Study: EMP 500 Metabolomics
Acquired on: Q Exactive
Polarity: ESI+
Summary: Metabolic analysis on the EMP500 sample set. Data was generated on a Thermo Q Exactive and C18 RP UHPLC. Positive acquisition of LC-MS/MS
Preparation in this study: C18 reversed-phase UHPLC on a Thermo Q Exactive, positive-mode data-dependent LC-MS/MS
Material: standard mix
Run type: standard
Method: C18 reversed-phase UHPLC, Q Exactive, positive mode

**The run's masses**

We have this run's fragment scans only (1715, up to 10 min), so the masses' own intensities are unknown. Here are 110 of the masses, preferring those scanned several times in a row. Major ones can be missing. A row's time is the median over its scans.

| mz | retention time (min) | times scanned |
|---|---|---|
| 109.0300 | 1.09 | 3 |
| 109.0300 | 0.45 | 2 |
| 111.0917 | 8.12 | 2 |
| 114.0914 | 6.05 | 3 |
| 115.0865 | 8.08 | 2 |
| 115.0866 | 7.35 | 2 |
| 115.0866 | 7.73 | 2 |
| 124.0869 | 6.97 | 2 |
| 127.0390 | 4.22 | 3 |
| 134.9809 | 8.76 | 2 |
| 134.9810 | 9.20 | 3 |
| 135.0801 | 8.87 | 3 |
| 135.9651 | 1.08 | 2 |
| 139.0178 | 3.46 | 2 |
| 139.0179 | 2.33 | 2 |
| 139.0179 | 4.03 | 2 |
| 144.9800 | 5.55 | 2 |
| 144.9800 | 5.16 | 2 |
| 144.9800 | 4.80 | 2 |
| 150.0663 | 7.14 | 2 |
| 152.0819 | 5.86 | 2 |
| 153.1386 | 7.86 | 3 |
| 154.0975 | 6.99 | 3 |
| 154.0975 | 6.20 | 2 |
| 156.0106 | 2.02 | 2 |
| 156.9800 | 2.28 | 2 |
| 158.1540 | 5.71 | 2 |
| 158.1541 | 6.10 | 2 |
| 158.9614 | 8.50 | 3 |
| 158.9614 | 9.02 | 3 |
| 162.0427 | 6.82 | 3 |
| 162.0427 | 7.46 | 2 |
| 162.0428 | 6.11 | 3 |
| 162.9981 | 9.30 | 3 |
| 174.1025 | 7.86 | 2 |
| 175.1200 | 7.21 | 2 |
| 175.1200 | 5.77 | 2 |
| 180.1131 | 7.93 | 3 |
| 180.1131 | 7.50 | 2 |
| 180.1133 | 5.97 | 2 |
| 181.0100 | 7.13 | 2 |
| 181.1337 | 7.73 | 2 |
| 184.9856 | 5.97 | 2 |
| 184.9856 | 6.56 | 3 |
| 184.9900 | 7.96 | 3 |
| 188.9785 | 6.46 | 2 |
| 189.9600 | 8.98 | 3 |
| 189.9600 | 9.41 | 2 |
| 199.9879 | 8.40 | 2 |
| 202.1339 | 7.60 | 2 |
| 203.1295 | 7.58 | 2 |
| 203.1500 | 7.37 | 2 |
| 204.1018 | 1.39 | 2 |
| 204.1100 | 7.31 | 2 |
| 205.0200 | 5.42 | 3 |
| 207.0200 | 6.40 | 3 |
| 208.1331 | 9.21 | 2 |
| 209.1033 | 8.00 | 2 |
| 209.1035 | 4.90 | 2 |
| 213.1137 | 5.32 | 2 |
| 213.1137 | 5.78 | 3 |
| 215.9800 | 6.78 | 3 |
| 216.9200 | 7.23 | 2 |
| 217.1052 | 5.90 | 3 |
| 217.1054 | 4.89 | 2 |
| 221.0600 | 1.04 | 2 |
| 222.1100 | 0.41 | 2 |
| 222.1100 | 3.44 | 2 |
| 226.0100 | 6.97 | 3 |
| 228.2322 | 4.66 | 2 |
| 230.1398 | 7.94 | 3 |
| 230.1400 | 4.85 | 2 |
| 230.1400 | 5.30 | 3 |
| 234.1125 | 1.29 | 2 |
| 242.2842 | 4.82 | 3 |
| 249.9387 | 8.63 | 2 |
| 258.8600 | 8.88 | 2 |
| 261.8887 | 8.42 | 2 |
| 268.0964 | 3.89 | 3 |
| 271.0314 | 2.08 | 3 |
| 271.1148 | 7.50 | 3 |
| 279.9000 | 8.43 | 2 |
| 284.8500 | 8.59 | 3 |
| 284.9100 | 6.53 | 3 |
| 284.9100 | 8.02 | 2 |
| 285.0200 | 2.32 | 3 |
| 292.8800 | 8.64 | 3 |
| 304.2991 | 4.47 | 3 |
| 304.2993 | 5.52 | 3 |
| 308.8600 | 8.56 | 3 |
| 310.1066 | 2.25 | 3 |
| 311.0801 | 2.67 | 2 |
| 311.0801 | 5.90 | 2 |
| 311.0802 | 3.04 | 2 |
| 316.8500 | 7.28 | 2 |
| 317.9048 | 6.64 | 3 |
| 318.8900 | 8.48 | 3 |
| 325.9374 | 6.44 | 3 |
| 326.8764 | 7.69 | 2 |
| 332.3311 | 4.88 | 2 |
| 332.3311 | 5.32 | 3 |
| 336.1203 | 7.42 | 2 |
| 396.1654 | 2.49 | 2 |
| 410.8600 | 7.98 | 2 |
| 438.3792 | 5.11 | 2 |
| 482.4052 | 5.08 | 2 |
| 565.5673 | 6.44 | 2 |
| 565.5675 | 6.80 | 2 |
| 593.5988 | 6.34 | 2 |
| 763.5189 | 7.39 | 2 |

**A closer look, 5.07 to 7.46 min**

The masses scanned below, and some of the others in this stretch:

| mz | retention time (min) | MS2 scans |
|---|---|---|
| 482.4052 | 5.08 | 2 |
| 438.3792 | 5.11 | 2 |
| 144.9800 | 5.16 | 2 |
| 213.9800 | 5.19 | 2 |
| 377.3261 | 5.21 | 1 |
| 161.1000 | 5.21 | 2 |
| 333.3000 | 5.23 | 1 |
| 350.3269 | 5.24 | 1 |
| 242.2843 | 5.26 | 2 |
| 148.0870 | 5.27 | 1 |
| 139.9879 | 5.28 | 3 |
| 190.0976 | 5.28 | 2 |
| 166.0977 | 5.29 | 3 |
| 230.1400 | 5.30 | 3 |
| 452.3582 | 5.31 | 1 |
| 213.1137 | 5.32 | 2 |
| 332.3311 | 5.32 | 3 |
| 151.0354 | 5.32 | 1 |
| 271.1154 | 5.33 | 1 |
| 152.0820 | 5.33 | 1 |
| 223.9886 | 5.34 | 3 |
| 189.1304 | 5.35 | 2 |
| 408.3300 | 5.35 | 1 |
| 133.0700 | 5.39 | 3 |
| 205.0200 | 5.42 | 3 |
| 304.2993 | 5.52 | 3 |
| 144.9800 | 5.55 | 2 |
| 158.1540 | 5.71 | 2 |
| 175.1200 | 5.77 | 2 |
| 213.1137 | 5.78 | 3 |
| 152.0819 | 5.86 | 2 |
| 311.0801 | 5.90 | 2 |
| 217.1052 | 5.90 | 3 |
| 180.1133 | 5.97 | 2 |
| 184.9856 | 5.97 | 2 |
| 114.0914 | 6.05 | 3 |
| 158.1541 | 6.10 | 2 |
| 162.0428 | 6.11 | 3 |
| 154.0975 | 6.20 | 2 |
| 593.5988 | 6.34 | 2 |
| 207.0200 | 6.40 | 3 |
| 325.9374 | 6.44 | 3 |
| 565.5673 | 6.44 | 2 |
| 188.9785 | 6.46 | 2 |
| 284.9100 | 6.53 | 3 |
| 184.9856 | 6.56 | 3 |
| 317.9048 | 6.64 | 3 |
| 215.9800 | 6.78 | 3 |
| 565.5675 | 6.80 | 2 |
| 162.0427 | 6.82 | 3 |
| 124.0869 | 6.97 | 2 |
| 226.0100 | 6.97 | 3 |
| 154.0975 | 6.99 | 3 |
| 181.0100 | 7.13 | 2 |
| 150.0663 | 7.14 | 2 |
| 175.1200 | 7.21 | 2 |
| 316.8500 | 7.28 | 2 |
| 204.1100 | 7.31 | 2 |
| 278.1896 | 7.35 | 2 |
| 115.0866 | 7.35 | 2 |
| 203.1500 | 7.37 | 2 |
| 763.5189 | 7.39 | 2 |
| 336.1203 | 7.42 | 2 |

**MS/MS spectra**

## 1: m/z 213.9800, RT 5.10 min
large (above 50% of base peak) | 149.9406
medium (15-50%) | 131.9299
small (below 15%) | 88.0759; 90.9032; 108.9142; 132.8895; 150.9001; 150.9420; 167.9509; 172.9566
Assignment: Reads as inorganic or metal-containing ion.

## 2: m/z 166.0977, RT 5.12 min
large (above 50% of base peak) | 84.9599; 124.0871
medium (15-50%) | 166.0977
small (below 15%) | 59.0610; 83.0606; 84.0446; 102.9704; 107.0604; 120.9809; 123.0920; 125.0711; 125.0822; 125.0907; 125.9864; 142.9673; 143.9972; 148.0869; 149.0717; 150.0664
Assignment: Best ion formula, uncertain: C8H12N3O+.
Peak assignments:
  83.0606 C4H7N2+
  84.0446 C4H6NO+
  124.0871 C6H10N3+
  125.0711 C6H9N2O+
  148.0869 C8H10N3+
  149.0717 C8H9N2O+
  166.0977 precursor
Structure candidates for C8H11N3O [M+H]+, most likely first:
  N-(4,6-dimethylpyrimidin-2-yl)acetamide, CC(=O)Nc1nc(C)cc(C)n1 0.04
  1-(4,6-dimethyl-1,3,5-triazin-2-yl)propan-2-one, CC(=O)Cc1nc(C)nc(C)n1 0.03
  N-(2,6-dimethylpyrimidin-4-yl)acetamide, CC(=O)Nc1cc(C)nc(C)n1 (in silico) 0.03
  none of these 0.90

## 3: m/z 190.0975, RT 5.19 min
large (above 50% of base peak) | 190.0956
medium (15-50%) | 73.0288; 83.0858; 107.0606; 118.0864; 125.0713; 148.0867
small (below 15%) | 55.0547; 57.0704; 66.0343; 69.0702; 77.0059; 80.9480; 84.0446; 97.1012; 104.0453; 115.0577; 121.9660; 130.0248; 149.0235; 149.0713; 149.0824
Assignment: Losses from the precursor: C2H2O to 148.0867. Low-mass fragments fit 149.0824 C7H9N4+, 148.0867 C8H10N3+, 107.0606 C6H7N2+, 97.1012 C7H13+, 84.0446 C4H6NO+, 83.0858 C6H11+, 69.0702 C5H9+, 66.0343 C4H4N+, 57.0704 C4H9+, 55.0547 C4H7+. Commonly read as 84.0446 (glutamate or glutamine fragment), though other structures fit. No formula scored well. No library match.

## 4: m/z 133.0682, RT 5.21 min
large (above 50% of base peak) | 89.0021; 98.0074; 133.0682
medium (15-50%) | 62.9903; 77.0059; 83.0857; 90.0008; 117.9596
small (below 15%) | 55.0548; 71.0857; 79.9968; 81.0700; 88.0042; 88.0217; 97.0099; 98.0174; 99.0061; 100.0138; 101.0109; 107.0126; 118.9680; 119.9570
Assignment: C6H13OS+; most likely C6H12OS as [M+H]+. No structure assigned. Some main peaks are unassigned, so the spectrum may be mixed.

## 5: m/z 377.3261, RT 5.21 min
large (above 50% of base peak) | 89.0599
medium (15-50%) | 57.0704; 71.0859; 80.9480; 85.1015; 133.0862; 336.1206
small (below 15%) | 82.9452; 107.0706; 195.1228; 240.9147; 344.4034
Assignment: [M+H]+ of C21H44O5; a weak lead is 2-[2-[2-(2-tridecoxyethoxy)ethoxy]ethoxy]ethanol, CCCCCCCCCCCCCOCCOCCOCCOCCO or something close to it. Likely class: Organooxygen compounds.
Peak assignments:
  57.0704 C4H9+
  71.0859 C5H11+
  85.1015 C6H13+
  107.0706 C4H11O3+
  195.1228 C8H19O5+

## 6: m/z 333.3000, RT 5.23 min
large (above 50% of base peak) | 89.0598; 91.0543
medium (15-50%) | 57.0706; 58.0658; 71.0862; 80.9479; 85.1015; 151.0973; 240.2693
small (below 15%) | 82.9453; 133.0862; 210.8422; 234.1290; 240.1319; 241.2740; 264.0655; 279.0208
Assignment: [M+H]+ of C19H40O4; a weak lead is 2-[2-(2-tridecoxyethoxy)ethoxy]ethanol, CCCCCCCCCCCCCOCCOCCOCCO or something close to it.
Peak assignments:
  57.0706 C4H9+
  71.0862 C5H11+
  85.1015 C6H13+
  91.0543 C7H7+
  151.0973 C6H15O4+

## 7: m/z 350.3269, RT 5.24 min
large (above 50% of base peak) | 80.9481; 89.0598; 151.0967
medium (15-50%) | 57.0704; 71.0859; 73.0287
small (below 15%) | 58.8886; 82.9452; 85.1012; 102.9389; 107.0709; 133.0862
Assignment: Elutes with scan 6, and the two masses fit one molecule, C19H40O4, as [M+H]+ there and [M+NH4]+ here. The ion is then C19H44NO4+.
Peak assignments:
  57.0704 C4H9+
  71.0859 C5H11+
  73.0287 C3H5O2+
  85.1012 C6H13+
  107.0709 C4H11O3+
  151.0967 C6H15O4+
Structure candidates for C19H40O4 [M+NH4]+, most likely first:
  2-[2-(2-tridecoxyethoxy)ethoxy]ethanol, CCCCCCCCCCCCCOCCOCCOCCO 0.50
  2-[2-(2-tridecan-2-yloxyethoxy)ethoxy]ethanol, CCCCCCCCCCCC(C)OCCOCCOCCO 0.07
  2-[2-[2-(11-methyldodecoxy)ethoxy]ethoxy]ethanol, CC(C)CCCCCCCCCCOCCOCCOCCO 0.03
  none of these 0.40

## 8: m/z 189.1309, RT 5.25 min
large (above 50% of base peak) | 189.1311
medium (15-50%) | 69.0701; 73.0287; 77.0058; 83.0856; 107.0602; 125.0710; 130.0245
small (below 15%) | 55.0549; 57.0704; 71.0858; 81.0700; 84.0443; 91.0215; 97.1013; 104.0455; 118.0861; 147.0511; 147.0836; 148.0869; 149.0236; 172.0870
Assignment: Ion formula C10H21OS+; adduct and structure open. This scan alone may not settle the call.

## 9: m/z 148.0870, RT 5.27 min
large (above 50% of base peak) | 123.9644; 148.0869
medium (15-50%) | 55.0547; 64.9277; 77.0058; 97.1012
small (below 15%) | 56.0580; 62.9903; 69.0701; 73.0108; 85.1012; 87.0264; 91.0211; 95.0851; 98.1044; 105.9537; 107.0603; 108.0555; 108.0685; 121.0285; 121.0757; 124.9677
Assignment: C7H15OS+; most likely C7H14OS as [M+H]+. No structure assigned. The selected precursor is its M+1 isotope peak.

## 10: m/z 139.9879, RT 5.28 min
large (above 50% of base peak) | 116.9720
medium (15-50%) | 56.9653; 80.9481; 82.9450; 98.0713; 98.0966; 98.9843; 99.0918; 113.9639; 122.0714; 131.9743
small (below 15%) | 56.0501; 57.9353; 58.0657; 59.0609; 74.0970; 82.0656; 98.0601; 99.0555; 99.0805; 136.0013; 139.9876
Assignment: Reads as inorganic or metal-containing ion. This scan alone may not settle the call.

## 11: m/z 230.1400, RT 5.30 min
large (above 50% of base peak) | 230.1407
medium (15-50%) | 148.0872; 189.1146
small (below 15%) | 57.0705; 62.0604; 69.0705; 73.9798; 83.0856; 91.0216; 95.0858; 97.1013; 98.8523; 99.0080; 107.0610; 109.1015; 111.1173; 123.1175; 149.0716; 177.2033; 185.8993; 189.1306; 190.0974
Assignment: Ion formula C12H16N5+; adduct and structure open. This scan alone may not settle the call.

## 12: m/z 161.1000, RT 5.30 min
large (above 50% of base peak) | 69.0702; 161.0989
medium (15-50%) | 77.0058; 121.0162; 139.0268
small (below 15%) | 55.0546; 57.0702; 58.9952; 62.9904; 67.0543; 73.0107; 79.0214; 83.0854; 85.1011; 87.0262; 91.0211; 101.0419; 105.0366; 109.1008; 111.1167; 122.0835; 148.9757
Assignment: Low-mass fragments fit 111.1167 C8H15+, 83.0854 C6H11+, 69.0702 C5H9+, 57.0702 C4H9+, 55.0546 C4H7+. No formula scored well. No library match.

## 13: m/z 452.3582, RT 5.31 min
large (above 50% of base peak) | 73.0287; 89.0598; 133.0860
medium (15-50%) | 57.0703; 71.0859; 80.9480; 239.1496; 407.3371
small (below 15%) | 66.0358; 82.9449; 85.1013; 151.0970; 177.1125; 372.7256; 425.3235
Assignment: C23H50NO7+; most likely C23H46O7 as [M+NH4]+. No structure assigned. Likely class: Carboxylic acids and derivatives.
Peak assignments:
  57.0703 C4H9+
  71.0859 C5H11+
  73.0287 C3H5O2+
  85.1013 C6H13+
  89.0598 C4H9O2+
  133.0860 C6H13O3+
  151.0970 C6H15O4+
  177.1125 C8H17O4+
  239.1496 C10H23O6+
  407.3371 C22H47O6+
Structure candidates for C23H46O7 [M+NH4]+, most likely first:
  CCCCCCCCCCCCOCCOCCOCCOCCOCCOC=O (in silico) 0.09
  C=CCCCCCCCCCOCCOCCOCCOCCOCCOCCO 0.07
  none of these 0.84

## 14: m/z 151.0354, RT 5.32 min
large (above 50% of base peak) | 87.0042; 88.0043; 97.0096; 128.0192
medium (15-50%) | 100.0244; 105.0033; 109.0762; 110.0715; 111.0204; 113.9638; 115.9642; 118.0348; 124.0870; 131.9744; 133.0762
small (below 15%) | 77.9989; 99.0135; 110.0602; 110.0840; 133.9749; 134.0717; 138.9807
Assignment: Likely magnesium adduct ion: MgC5H7N2O2+. This scan alone may not settle the call.

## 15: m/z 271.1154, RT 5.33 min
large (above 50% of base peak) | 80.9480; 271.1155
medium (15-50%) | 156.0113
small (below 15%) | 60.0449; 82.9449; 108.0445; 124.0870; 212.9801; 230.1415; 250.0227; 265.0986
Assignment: Low-mass fragments fit 124.0870 C6H10N3+, 108.0445 C6H6NO+, 60.0449 C2H6NO+. No formula scored well. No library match.

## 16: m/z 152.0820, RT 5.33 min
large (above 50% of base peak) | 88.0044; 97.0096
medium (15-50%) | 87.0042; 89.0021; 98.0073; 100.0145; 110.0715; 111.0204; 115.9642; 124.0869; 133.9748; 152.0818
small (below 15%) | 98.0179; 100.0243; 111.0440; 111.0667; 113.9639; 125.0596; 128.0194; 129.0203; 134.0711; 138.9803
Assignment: Best ion formula, uncertain: C7H10N3O+. This spectrum alone may not be enough to confirm it.

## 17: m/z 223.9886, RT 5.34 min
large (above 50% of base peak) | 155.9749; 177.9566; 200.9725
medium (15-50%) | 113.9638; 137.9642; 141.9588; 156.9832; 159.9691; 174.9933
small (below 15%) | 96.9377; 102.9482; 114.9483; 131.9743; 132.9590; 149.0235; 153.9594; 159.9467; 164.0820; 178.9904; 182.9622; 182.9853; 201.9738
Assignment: Reads as inorganic or metal-containing ion.

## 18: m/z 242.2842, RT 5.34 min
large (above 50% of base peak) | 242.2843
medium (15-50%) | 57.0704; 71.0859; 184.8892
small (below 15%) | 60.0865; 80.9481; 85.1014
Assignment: Ion formula C16H36N+; adduct and structure open.
Peak assignments:
  57.0704 C4H9+
  71.0859 C5H11+
  85.1014 C6H13+
  242.2843 precursor

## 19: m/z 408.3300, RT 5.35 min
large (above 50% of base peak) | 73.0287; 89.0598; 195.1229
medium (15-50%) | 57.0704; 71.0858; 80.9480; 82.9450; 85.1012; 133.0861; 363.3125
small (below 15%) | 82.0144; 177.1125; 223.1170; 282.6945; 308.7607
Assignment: [M+NH4]+ of C21H42O6; a weak lead is 2-[2-[2-(2-dodecoxyethoxy)ethoxy]ethoxy]ethyl formate, CCCCCCCCCCCCOCCOCCOCCOCCOC=O or something close to it.
Peak assignments:
  57.0704 C4H9+
  71.0858 C5H11+
  73.0287 C3H5O2+
  85.1012 C6H13+
  195.1229 C8H19O5+
  223.1170 C9H19O6+

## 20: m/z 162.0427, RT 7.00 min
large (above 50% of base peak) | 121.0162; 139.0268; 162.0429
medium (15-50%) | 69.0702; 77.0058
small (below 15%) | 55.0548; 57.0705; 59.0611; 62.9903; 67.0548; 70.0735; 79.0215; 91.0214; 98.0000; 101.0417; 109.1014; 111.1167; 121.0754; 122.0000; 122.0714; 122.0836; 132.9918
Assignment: C6H9KN3+; most likely C6H9N3 as [M+K]+. No structure assigned. Another ion of the same compound would help confirm this.
Peak assignments:
  69.0702 C5H9+
  121.0162 C4H6KN2+
  122.0714 C6H8N3+
  162.0429 precursor

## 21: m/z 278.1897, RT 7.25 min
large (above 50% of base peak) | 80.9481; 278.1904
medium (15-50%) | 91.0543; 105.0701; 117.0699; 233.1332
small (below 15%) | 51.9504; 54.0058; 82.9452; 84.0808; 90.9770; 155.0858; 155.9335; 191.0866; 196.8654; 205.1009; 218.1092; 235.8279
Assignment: Ion formula C20H24N+; adduct and structure open.
Peak assignments:
  84.0808 C5H10N+
  91.0543 C7H7+
  105.0701 C8H9+
  117.0699 C9H9+
  155.0858 C12H11+
  205.1009 C16H13+
  233.1332 C18H17+
  278.1904 precursor

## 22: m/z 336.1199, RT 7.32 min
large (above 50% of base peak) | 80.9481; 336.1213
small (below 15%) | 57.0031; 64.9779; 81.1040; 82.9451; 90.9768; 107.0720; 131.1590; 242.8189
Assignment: Ion formula C18H19NNaO4+; adduct and structure open. Another ion of the same compound would help confirm this.

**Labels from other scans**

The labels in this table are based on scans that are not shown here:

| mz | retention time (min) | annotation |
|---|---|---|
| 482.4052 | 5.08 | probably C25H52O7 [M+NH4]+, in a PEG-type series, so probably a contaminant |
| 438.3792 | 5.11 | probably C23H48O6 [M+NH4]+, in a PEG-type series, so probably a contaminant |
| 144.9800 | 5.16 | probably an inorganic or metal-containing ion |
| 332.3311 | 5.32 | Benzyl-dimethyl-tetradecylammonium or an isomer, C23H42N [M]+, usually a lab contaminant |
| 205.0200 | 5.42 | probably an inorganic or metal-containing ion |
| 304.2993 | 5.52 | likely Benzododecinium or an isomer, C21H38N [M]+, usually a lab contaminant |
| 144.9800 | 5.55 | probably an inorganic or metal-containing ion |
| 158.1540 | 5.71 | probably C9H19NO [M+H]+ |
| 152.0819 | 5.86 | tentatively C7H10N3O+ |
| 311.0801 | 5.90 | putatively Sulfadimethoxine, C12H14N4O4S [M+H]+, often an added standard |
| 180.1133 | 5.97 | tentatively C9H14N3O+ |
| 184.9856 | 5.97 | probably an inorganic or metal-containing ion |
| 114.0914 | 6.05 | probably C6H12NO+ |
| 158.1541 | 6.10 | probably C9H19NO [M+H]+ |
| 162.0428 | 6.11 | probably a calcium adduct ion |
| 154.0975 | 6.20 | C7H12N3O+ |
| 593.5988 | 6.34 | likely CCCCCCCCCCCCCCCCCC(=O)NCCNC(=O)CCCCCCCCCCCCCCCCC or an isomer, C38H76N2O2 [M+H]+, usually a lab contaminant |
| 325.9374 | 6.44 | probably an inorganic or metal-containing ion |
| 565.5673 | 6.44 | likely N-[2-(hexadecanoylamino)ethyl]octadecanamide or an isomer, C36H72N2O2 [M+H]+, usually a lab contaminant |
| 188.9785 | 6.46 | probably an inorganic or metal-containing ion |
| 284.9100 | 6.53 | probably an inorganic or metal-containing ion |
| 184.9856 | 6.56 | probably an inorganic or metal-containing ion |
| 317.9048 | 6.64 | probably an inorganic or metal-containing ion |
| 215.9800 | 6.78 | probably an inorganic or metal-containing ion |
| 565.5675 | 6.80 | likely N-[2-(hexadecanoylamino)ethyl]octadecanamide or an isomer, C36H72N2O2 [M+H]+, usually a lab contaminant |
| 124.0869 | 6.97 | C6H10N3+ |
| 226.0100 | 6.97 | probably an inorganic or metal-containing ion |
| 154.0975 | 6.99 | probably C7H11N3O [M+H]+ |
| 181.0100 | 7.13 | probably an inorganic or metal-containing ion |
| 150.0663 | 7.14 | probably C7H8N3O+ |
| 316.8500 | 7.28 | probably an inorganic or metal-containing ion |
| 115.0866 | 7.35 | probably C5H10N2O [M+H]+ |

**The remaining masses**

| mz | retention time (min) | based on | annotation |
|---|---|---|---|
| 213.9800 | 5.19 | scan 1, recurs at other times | probably an inorganic or metal-containing ion (perhaps background, or a peak's tail) |
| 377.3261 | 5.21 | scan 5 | tentatively 2-[2-[2-(2-tridecoxyethoxy)ethoxy]ethoxy]ethanol or an isomer, C21H44O5 [M+H]+, usually a lab contaminant |
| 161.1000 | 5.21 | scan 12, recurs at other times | unknown (perhaps background, or a peak's tail) |
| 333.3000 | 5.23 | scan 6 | tentatively 2-[2-(2-tridecoxyethoxy)ethoxy]ethanol or an isomer, C19H40O4 [M+H]+, usually a lab contaminant |
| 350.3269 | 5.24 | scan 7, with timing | probably [M+NH4]+ of the molecule that gives 333.3000 (tentatively 2-[2-(2-tridecoxyethoxy)ethoxy]ethanol or an isomer), usually a lab contaminant |
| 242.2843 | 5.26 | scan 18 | C16H36N+ |
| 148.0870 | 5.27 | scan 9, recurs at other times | perhaps an isotope peak of C7H15OS+ (perhaps background, or a peak's tail) |
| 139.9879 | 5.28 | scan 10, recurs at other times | probably an inorganic or metal-containing ion (perhaps background, or a peak's tail) |
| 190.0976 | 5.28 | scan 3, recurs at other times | unknown (perhaps background, or a peak's tail) |
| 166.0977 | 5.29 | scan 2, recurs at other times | tentatively C8H12N3O+ (perhaps background, or a peak's tail) |
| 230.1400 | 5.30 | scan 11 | probably C12H16N5+ |
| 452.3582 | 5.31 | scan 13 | probably C23H46O7 [M+NH4]+ |
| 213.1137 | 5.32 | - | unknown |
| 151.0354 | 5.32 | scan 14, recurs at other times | probably a magnesium adduct ion (perhaps background, or a peak's tail) |
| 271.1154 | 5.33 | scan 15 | unknown |
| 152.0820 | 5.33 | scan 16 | tentatively C7H10N3O+ |
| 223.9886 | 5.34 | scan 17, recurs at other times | probably an inorganic or metal-containing ion (perhaps background, or a peak's tail) |
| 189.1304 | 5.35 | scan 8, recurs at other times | probably C10H21OS+ (perhaps background, or a peak's tail) |
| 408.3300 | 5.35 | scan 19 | tentatively 2-[2-[2-(2-dodecoxyethoxy)ethoxy]ethoxy]ethyl formate or an isomer, C21H42O6 [M+NH4]+, usually a lab contaminant |
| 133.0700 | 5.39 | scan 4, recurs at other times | probably C6H12OS [M+H]+ (the spectrum may be mixed) (perhaps background, or a peak's tail) |
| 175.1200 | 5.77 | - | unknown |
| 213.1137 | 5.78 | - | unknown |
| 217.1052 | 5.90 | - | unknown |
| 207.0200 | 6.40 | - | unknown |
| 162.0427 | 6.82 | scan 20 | probably C6H9N3 [M+K]+ |
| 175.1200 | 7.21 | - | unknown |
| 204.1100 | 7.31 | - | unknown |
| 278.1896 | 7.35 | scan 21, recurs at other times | C20H24N+ (perhaps background, or a peak's tail) |
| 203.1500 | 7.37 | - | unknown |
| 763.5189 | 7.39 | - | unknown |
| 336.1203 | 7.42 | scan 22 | probably C18H19NNaO4+ |

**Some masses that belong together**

- At 5.23 min, 2 masses probably come from one molecule, tentatively 2-[2-(2-tridecoxyethoxy)ethoxy]ethanol or an isomer (C19H40O4), usually a lab contaminant: 333.3000 [M+H]+ and 350.3269 [M+NH4]+.